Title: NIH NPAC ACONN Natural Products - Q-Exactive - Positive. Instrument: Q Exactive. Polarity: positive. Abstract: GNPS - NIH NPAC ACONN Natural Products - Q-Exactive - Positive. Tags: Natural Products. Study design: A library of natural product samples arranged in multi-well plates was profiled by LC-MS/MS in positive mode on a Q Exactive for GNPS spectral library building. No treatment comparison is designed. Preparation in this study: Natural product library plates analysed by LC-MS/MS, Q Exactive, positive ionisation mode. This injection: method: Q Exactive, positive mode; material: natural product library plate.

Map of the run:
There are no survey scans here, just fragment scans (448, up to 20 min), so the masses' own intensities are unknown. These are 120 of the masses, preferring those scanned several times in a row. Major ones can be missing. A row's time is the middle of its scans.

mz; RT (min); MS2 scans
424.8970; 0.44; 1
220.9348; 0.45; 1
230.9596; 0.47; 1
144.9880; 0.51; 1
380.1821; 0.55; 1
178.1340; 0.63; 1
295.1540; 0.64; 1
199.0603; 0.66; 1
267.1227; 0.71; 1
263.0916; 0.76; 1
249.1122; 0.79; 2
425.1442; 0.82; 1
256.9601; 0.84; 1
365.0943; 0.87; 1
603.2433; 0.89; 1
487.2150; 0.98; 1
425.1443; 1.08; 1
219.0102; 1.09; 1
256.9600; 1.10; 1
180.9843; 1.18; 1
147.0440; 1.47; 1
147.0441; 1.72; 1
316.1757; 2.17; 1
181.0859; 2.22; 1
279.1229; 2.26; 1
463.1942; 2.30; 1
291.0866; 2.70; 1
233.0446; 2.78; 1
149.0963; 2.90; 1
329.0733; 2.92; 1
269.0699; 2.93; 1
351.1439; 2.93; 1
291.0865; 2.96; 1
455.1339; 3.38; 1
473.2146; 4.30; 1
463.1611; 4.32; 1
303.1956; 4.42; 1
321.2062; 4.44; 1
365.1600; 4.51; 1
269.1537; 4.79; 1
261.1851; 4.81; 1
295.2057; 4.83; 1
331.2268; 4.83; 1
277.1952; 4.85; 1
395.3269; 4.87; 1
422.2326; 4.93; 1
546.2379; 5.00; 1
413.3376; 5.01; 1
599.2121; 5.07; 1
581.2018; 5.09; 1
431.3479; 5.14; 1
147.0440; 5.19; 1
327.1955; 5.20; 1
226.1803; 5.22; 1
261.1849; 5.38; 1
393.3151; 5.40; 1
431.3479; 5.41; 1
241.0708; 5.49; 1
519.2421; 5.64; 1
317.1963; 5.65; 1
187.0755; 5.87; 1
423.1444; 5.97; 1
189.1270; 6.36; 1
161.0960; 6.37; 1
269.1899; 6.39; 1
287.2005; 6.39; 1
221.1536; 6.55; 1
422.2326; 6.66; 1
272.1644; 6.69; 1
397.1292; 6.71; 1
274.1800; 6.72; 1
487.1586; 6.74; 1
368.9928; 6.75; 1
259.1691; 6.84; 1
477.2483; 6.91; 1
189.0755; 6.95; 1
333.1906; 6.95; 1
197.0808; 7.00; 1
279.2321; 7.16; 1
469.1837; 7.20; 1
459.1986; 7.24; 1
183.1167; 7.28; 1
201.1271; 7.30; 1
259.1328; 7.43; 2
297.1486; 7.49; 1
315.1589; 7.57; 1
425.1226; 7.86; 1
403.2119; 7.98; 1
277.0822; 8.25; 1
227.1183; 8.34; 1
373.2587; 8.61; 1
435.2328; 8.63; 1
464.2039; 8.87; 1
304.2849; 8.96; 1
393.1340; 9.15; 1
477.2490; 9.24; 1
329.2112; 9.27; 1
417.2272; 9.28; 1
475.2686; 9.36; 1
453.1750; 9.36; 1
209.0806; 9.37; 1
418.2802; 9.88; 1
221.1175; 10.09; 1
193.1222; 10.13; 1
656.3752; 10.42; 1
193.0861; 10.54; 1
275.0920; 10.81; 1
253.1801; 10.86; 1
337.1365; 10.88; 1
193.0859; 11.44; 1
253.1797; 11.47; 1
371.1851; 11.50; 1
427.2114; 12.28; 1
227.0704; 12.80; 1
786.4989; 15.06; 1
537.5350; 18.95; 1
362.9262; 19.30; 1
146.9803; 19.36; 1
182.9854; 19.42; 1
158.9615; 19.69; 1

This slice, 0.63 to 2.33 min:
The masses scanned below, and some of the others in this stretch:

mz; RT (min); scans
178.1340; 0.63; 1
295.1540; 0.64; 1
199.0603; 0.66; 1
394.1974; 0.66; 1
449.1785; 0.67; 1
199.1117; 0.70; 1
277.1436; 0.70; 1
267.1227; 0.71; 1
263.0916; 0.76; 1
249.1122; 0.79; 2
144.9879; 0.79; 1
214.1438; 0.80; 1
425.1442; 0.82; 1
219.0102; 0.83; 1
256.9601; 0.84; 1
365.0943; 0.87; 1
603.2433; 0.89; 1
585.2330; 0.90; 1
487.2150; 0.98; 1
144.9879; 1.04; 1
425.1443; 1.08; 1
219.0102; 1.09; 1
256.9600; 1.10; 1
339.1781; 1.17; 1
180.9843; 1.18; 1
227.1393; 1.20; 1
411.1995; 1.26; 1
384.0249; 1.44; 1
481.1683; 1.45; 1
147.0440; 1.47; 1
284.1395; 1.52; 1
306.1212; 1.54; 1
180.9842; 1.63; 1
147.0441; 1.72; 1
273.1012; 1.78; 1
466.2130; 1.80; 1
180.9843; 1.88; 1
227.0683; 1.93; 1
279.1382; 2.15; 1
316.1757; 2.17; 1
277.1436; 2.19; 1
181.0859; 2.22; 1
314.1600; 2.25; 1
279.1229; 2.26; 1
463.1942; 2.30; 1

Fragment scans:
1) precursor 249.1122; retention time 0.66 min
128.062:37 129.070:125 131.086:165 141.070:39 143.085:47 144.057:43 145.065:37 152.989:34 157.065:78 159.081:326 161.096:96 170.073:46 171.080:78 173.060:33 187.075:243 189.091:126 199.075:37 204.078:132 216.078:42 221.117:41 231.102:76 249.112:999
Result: Ion formula C14H17O4+; adduct and structure open.
Peak formulas, by exact mass:
249.112 = C14H17O4+ (precursor)
231.102 = C14H15O3+ (H2O lost)
221.117 = C13H17O3+ (CO lost)
216.078 = C13H12O3+•
204.078 = C12H12O3+•
199.075 = C13H11O2+
189.091 = C12H13O2+ (C2H4O2 lost)
187.075 = C12H11O2+ (C2H6O2 lost)
173.060 = C11H9O2+ (C3H8O2 lost)
171.080 = C12H11O+ (C2H6O3 lost)
170.073 = C12H10O+•
161.096 = C11H13O+ (C3H4O3 lost)
159.081 = C11H11O+ (C3H6O3 lost)
157.065 = C11H9O+ (C3H8O3 lost)
145.065 = C10H9O+
144.057 = C10H8O+•
143.085 = C11H11+
141.070 = C11H9+
131.086 = C10H11+
129.070 = C10H9+
128.062 = C10H8+•

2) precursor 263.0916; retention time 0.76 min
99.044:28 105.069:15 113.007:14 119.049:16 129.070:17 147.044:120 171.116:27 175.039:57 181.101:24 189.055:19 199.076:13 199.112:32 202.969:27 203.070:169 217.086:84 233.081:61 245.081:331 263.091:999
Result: Ion C14H15O5+, likely [M+H]+ of C14H14O5; structure open.
Peak formulas, by exact mass:
263.091 = C14H15O5+ (precursor)
245.081 = C14H13O4+ (H2O lost)
233.081 = C13H13O4+ (CH2O lost)
217.086 = C13H13O3+ (CH2O2 lost)
203.070 = C12H11O3+ (C2H4O2 lost)
199.076 = C13H11O2+ (CH2O2 + H2O lost)
189.055 = C11H9O3+ (C3H6O2 lost)
175.039 = C10H7O3+ (C4H8O2 lost)
147.044 = C9H7O2+
129.070 = C10H9+
119.049 = C8H7O+
105.069 = C8H9+
99.044 = C5H7O2+

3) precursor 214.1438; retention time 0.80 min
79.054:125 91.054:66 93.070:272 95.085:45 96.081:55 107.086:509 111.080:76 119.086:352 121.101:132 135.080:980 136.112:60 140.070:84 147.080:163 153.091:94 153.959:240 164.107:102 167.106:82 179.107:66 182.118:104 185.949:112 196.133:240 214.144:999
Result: Ion formula C11H20NO3+; adduct and structure open.
Peak formulas, by exact mass:
214.144 = C11H20NO3+ (precursor)
196.133 = C11H18NO2+ (H2O lost)
182.118 = C10H16NO2+ (CH4O lost)
179.107 = C11H15O2+ (H2O + NH3 lost)
167.106 = C10H15O2+ (CH5NO lost)
164.107 = C10H14NO+
153.091 = C9H13O2+ (C2H7NO lost)
147.080 = C10H11O+
140.070 = C7H10NO2+ (C4H10O lost)
136.112 = C9H14N+ (C2H6O3 lost)
135.080 = C9H11O+
121.101 = C9H13+ (C2H7NO3 lost)
119.086 = C9H11+
111.080 = C7H11O+
107.086 = C8H11+
96.081 = C6H10N+
95.085 = C7H11+
93.070 = C7H9+
91.054 = C7H7+
79.054 = C6H7+

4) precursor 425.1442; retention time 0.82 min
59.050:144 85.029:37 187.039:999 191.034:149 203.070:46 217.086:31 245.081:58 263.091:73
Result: Ion C20H25O10+, likely [M+H]+ of C20H24O10; structure open. Class: Coumarins and derivatives.
Chance of each structure for C20H24O10 [M+H]+:
0.21 Apterin, CC(C)(OC1OC(CO)C(O)C(O)C1O)C1Oc2ccc3ccc(=O)oc3c2C1O
0.16 Smyrindioloside, CC(C)(OC1OC(CO)C(O)C(O)C1O)C1Oc2cc3oc(=O)ccc3cc2C1O
0.15 CC(C)(O)C1Oc2cc3oc(=O)ccc3cc2C1OC1OC(CO)C(O)C(O)C1O
0.03 CC(C)(O)C1Oc2ccc3ccc(=O)oc3c2C1OC1OC(CO)C(O)C(O)C1O (in silico)
0.45 none of these
Peak formulas, by exact mass:
263.091 = C14H15O5+
245.081 = C14H13O4+
203.070 = C12H11O3+
191.034 = C10H7O4+
187.039 = C11H7O3+
59.050 = C3H7O+

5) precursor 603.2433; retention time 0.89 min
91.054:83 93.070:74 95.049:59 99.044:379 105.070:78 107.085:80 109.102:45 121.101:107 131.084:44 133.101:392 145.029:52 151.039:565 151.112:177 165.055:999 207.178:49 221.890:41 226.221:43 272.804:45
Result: Ranked ion formulas (unconfirmed): C31H39O12+, score 0.74. Top candidate: [M+H]+ of C31H38O12. Under C31H39O12+: assigned product ions: 165.055 C9H9O3+, 151.112 C10H15O+, 151.039 C8H7O3+, 145.029 C9H5O2+, 133.101 C10H13+, 121.101 C9H13+, 109.102 C8H13+, 107.085 C8H11+, 105.070 C8H9+, 99.044 C5H7O2+, 95.049 C6H7O+, 93.070 C7H9+, 91.054 C7H7+.

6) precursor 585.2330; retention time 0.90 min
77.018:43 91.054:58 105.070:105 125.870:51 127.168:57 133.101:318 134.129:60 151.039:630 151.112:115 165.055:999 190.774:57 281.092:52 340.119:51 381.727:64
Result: Low-mass fragments fit 151.112 C10H15O+, 134.129 C5H16N3O+, 133.101 C10H13+, 105.070 C8H9+, 91.054 C7H7+.

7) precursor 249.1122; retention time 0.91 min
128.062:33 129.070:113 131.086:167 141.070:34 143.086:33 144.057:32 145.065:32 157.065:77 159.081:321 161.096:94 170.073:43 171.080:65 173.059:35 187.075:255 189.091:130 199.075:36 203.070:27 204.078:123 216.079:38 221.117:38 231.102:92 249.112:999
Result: Ion formula C14H17O4+; adduct and structure open.
Peak formulas, by exact mass:
249.112 = C14H17O4+ (precursor)
231.102 = C14H15O3+ (H2O lost)
221.117 = C13H17O3+ (CO lost)
216.079 = C13H12O3+•
204.078 = C12H12O3+•
203.070 = C12H11O3+ (C2H6O lost)
199.075 = C13H11O2+
189.091 = C12H13O2+ (C2H4O2 lost)
187.075 = C12H11O2+ (C2H6O2 lost)
173.059 = C11H9O2+ (C3H8O2 lost)
171.080 = C12H11O+ (C2H6O3 lost)
170.073 = C12H10O+•
161.096 = C11H13O+ (C3H4O3 lost)
159.081 = C11H11O+ (C3H6O3 lost)
157.065 = C11H9O+ (C3H8O3 lost)
145.065 = C10H9O+
144.057 = C10H8O+•
143.086 = C11H11+
141.070 = C11H9+
131.086 = C10H11+
129.070 = C10H9+
128.062 = C10H8+•

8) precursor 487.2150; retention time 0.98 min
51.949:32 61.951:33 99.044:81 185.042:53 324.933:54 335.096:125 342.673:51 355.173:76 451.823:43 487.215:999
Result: Ion formula probably C21H36NaO11+.
Chance of each structure for C21H36O11 [M+Na]+:
0.09 C=CC1(C)CCC(C(C)(C)OC2OC(COC3OCC(O)(CO)C3O)C(O)C(O)C2O)O1
0.04 Linalool 3,6-oxide primeveroside, C=CC1(C)CCC(C(C)(C)OC2OC(COC3OCC(O)C(O)C3O)C(O)C(O)C2O)O1
0.04 CC1(C)C2CC(OC3OC(CO)C(OC4OCC(O)(CO)C4O)C(O)C3O)C1(C)CC2O
0.03 CC1(C)C2CC(OC3OC(COC4OCC(O)(CO)C4O)C(O)C(O)C3O)C1(C)CC2O
0.80 none of these
Peak formulas, by exact mass:
487.215 = C21H36NaO11+ (precursor)
355.173 = C16H28NaO7+
335.096 = C13H19O10+
185.042 = C6H10NaO5+
99.044 = C5H7O2+

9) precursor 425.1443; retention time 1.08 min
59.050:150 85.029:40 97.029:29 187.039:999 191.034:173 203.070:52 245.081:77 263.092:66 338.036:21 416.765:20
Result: Ion C20H25O10+, likely [M+H]+ of C20H24O10; structure open.
Chance of each structure for C20H24O10 [M+H]+:
0.21 Apterin, CC(C)(OC1OC(CO)C(O)C(O)C1O)C1Oc2ccc3ccc(=O)oc3c2C1O
0.16 Smyrindioloside, CC(C)(OC1OC(CO)C(O)C(O)C1O)C1Oc2cc3oc(=O)ccc3cc2C1O
0.15 CC(C)(O)C1Oc2cc3oc(=O)ccc3cc2C1OC1OC(CO)C(O)C(O)C1O
0.03 CC(C)(O)C1Oc2ccc3ccc(=O)oc3c2C1OC1OC(CO)C(O)C(O)C1O (in silico)
0.45 none of these
Peak formulas, by exact mass:
263.092 = C14H15O5+
245.081 = C14H13O4+
203.070 = C12H11O3+
191.034 = C10H7O4+
187.039 = C11H7O3+
85.029 = C4H5O2+
59.050 = C3H7O+

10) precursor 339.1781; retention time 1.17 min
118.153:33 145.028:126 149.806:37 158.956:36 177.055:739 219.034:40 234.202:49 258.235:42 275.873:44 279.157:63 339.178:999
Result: Ion formula probably C16H28NaO6+.
Peak formulas, by exact mass:
339.178 = C16H28NaO6+ (precursor)
279.157 = C14H24NaO4+ (C2H4O2 lost)
177.055 = C10H9O3+
145.028 = C9H5O2+

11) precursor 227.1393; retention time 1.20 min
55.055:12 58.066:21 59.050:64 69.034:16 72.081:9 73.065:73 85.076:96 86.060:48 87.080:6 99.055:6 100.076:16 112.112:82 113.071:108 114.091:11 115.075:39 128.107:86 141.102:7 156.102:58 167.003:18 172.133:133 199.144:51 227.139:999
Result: Ion formula probably C11H19N2O3+.
Peak formulas, by exact mass:
227.139 = C11H19N2O3+ (precursor)
199.144 = C10H19N2O2+ (CO lost)
172.133 = C9H18NO2+ (C2HNO lost)
156.102 = C8H14NO2+ (C3H5NO lost)
141.102 = C7H13N2O+ (C4H6O2 lost)
128.107 = C7H14NO+ (C4H5NO2 lost)
115.075 = C6H11O2+
114.091 = C6H12NO+
113.071 = C5H9N2O+
112.112 = C7H14N+
100.076 = C5H10NO+
99.055 = C4H7N2O+
86.060 = C4H8NO+
85.076 = C4H9N2+
73.065 = C4H9O+
72.081 = C4H10N+
69.034 = C4H5O+
59.050 = C3H7O+
58.066 = C3H8N+
55.055 = C4H7+

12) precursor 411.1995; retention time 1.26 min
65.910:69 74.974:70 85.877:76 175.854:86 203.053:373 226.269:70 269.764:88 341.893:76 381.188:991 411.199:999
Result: Ranked ion formulas (unconfirmed): C19H32NaO8+, score 0.13. Neutral losses: CH2O to 381.188.

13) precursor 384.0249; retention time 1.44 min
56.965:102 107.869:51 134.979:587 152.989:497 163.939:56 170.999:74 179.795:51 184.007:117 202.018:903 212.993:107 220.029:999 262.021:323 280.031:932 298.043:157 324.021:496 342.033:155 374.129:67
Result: Unknown.

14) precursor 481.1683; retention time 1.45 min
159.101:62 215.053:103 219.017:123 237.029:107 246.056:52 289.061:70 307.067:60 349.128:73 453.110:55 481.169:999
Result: Ion formula probably C21H30NaO11+. This ion alone may not settle the call.

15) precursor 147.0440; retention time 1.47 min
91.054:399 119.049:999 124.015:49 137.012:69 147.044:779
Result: Ion formula C9H7O2+; adduct and structure open.
Peak formulas, by exact mass:
147.044 = C9H7O2+ (precursor)
119.049 = C8H7O+ (CO lost)
91.054 = C7H7+ (C2O2 lost)

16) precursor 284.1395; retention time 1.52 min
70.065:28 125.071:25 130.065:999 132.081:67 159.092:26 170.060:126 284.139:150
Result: [M+H]+, C16H17N3O2, O=C1NC(Cc2c[nH]c3ccccc23)C(=O)N2CCCC12, cyclo(L-Trp-L-Pro) [level 2].
Peak formulas, by exact mass:
284.139 = C16H18N3O2+ (precursor)
170.060 = C11H8NO+
159.092 = C10H11N2+ tryptophan immonium
132.081 = C9H10N+
130.065 = C9H8N+ indolylmethyl (quinolinium)
125.071 = C6H9N2O+
70.065 = C4H8N+ pyrrolinium (proline/pyrrolidine immonium)

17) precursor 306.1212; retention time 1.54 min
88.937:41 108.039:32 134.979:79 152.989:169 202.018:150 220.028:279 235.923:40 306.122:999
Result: Elutes with scan 16, and the two masses fit one molecule, C16H17N3O2, as [M+H]+ there and [M+Na]+ here. The ion is then C16H17N3NaO2+.

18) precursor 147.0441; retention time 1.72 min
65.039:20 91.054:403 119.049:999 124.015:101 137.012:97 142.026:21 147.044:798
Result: Ion formula C9H7O2+; adduct and structure open.
Peak formulas, by exact mass:
147.044 = C9H7O2+ (precursor)
119.049 = C8H7O+ (CO lost)
91.054 = C7H7+ (C2O2 lost)

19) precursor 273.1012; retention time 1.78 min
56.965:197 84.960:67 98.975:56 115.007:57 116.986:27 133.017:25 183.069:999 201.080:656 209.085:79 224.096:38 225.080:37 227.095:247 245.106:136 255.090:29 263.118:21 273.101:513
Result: Neutral losses: CO to 245.106, CH2O2 to 227.095.

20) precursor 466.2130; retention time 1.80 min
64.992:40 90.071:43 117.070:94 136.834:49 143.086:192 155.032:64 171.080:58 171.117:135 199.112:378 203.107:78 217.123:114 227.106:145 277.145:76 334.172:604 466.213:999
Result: Neutral losses: C5H8O4 to 334.172. Low-mass fragments fit 171.117 C13H15+, 143.086 C11H11+, 117.070 C9H9+.

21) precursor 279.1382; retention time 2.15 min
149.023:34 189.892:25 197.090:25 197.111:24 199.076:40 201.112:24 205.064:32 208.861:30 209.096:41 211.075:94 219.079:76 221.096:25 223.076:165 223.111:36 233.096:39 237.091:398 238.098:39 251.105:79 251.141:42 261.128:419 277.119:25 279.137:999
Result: Ion formula probably C19H19O2+. This ion alone may not settle the call.
Peak formulas, by exact mass:
279.137 = C19H19O2+ (precursor)
261.128 = C19H17O+ (H2O lost)
237.091 = C16H13O2+ (C3H6 lost)
233.096 = C17H13O+ (C2H6O lost)
223.111 = C16H15O+ (C3H4O lost)
223.076 = C15H11O2+ (C4H8 lost)
221.096 = C16H13O+ (C3H6O lost)
211.075 = C14H11O2+ (C5H8 lost)
209.096 = C15H13O+ (C4H6O lost)
205.064 = C15H9O+ (C4H10O lost)
199.076 = C13H11O2+ (C6H8 lost)

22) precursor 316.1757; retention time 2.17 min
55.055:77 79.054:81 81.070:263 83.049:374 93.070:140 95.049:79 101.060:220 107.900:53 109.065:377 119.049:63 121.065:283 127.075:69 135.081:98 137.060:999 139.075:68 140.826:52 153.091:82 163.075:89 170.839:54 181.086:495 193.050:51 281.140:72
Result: C15H22O6, seen as [M+NH4]+. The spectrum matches [2-[(E)-3,4-dihydroxypent-1-enyl]-6-oxooxan-3-yl] (E)-2-methylbut-2-enoate, CC=C(C)C(=O)OC1CCC(=O)OC1C=CC(O)C(C)O (MSI level 2).
Peak formulas, by exact mass:
181.086 = C10H13O3+
163.075 = C10H11O2+
153.091 = C9H13O2+
139.075 = C8H11O2+
137.060 = C8H9O2+
135.081 = C9H11O+
121.065 = C8H9O+
119.049 = C8H7O+
109.065 = C7H9O+
101.060 = C5H9O2+
95.049 = C6H7O+
93.070 = C7H9+
83.049 = C5H7O+
81.070 = C6H9+
79.054 = C6H7+
55.055 = C4H7+

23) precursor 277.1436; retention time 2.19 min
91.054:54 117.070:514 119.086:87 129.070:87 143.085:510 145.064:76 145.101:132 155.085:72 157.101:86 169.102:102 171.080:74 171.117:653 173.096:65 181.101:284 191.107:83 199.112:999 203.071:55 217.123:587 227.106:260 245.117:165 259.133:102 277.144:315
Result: Ion formula C16H21O4+; adduct and structure open.
Peak formulas, by exact mass:
277.144 = C16H21O4+ (precursor)
259.133 = C16H19O3+ (H2O lost)
245.117 = C15H17O3+ (CH4O lost)
227.106 = C15H15O2+
217.123 = C14H17O2+ (C2H4O2 lost)
203.071 = C12H11O3+ (C4H10O lost)
199.112 = C14H15O+ (C2H6O3 lost)
191.107 = C12H15O2+ (C4H6O2 lost)
181.101 = C14H13+
173.096 = C12H13O+
171.117 = C13H15+
171.080 = C12H11O+
169.102 = C13H13+
157.101 = C12H13+
155.085 = C12H11+
145.101 = C11H13+
145.064 = C10H9O+
143.085 = C11H11+
129.070 = C10H9+
119.086 = C9H11+
117.070 = C9H9+
91.054 = C7H7+

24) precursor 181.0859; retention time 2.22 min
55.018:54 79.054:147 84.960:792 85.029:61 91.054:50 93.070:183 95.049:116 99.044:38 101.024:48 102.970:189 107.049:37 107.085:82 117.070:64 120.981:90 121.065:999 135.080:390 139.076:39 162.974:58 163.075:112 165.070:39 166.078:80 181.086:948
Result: Ion formula C10H13O3+; adduct and structure open.
Peak formulas, by exact mass:
181.086 = C10H13O3+ (precursor)
163.075 = C10H11O2+ (H2O lost)
135.080 = C9H11O+ (CH2O2 lost)
121.065 = C8H9O+ (C2H4O2 lost)
117.070 = C9H9+ (CH2O2 + H2O lost)
107.085 = C8H11+ (C2H2O3 lost)
101.024 = C4H5O3+ (C6H8 lost)
95.049 = C6H7O+ (C4H6O2 lost)
93.070 = C7H9+ (C3H4O3 lost)
91.054 = C7H7+ (C3H6O3 lost)
85.029 = C4H5O2+ (C6H8O lost)
79.054 = C6H7+
55.018 = C3H3O+

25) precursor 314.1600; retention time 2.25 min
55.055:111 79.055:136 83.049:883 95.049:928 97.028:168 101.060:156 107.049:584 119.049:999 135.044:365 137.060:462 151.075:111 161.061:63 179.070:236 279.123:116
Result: Ion C15H24NO6+, likely [M+NH4]+ of C15H20O6; structure open.
Chance of each structure for C15H20O6 [M+NH4]+:
0.45 Phomopsolid B, CC=C(C)C(=O)OC1C=CC(=O)OC1C=CC(O)C(C)O
0.55 none of these
Peak formulas, by exact mass:
279.123 = C15H19O5+ (H2O + NH3 lost)
179.070 = C10H11O3+
161.061 = C10H9O2+
151.075 = C9H11O2+
137.060 = C8H9O2+
135.044 = C8H7O2+
119.049 = C8H7O+
107.049 = C7H7O+
101.060 = C5H9O2+
97.028 = C5H5O2+
95.049 = C6H7O+
83.049 = C5H7O+
79.055 = C6H7+
55.055 = C4H7+

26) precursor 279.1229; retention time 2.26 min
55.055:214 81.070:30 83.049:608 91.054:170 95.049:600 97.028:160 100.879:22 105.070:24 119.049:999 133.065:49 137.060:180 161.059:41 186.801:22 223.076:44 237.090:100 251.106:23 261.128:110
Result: Comes out with scan 25, and together they fit one molecule, C15H20O6, as [M+NH4]+ there and [M+H-H2O]+ here. That would make the ion C15H19O5+.
Peak formulas, by exact mass:
161.059 = C10H9O2+
137.060 = C8H9O2+
133.065 = C9H9O+
119.049 = C8H7O+
97.028 = C5H5O2+
95.049 = C6H7O+
91.054 = C7H7+
83.049 = C5H7O+
55.055 = C4H7+

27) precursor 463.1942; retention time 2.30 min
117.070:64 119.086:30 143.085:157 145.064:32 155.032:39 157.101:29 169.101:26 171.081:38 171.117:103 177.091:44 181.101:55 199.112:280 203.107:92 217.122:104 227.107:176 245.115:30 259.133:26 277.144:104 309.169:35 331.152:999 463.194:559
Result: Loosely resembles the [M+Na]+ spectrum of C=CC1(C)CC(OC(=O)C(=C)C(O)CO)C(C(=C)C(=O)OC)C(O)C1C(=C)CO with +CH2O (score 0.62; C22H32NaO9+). Ranked ion formulas (unconfirmed): C22H32NaO9+, score 0.30. Neutral losses: C5H8O4 to 331.152. Low-mass fragments fit 171.117 C13H15+, 143.085 C11H11+, 117.070 C9H9+.

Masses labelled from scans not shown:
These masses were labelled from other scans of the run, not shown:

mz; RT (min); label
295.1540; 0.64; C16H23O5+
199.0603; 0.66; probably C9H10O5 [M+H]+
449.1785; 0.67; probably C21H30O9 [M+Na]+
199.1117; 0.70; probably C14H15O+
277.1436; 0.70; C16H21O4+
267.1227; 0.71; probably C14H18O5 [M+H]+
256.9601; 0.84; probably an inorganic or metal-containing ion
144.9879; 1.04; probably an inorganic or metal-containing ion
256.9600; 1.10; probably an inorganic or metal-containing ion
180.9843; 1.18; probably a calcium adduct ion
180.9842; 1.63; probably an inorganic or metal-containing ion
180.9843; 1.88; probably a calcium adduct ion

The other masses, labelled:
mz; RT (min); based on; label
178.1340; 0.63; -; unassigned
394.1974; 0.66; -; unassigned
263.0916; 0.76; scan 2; probably C14H14O5 [M+H]+
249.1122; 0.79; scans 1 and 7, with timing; probably [M+H-H2O]+ of the molecule that gives 267.1227 (C14H18O5)
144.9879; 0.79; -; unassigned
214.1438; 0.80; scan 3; C11H20NO3+
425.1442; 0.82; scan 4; probably C20H24O10 [M+H]+
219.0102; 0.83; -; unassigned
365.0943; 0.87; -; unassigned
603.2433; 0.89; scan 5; unassigned
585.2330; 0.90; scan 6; unassigned
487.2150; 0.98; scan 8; tentatively C21H36NaO11+
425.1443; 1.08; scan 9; probably C20H24O10 [M+H]+
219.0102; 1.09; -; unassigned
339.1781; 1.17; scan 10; tentatively C16H28NaO6+
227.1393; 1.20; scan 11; tentatively C11H19N2O3+
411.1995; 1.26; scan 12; unassigned
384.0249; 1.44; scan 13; unassigned
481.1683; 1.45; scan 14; tentatively C21H30NaO11+
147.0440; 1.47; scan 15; C9H7O2+
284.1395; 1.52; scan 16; putatively cyclo(L-Trp-L-Pro), C16H17N3O2 [M+H]+
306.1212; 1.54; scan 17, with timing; probably [M+Na]+ of the molecule that gives 284.1395 (putatively cyclo(L-Trp-L-Pro))
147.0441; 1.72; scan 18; C9H7O2+
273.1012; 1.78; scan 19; unassigned
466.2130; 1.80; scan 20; unassigned
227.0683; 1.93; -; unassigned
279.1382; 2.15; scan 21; tentatively C19H19O2+
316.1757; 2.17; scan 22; putatively [2-[(E)-3,4-dihydroxypent-1-enyl]-6-oxooxan-3-yl] (E)-2-methylbut-2-enoate, C15H22O6 [M+NH4]+
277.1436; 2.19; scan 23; C16H21O4+
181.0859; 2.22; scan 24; C10H13O3+
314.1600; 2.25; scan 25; probably C15H20O6 [M+NH4]+
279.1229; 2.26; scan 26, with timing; probably [M+H-H2O]+ of the molecule that gives 314.1600 (C15H20O6)
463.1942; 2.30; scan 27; unassigned

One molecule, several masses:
- At 0.71 min, 2 masses probably come from one molecule, C14H18O5: 267.1227 [M+H]+ and 249.1122 [M+H-H2O]+.
- At 1.52 min, 2 masses probably come from one molecule, putatively cyclo(L-Trp-L-Pro) (C16H17N3O2): 284.1395 [M+H]+ and 306.1212 [M+Na]+.
- At 2.25 min, 2 masses probably come from one molecule, C15H20O6: 314.1600 [M+NH4]+ and 279.1229 [M+H-H2O]+.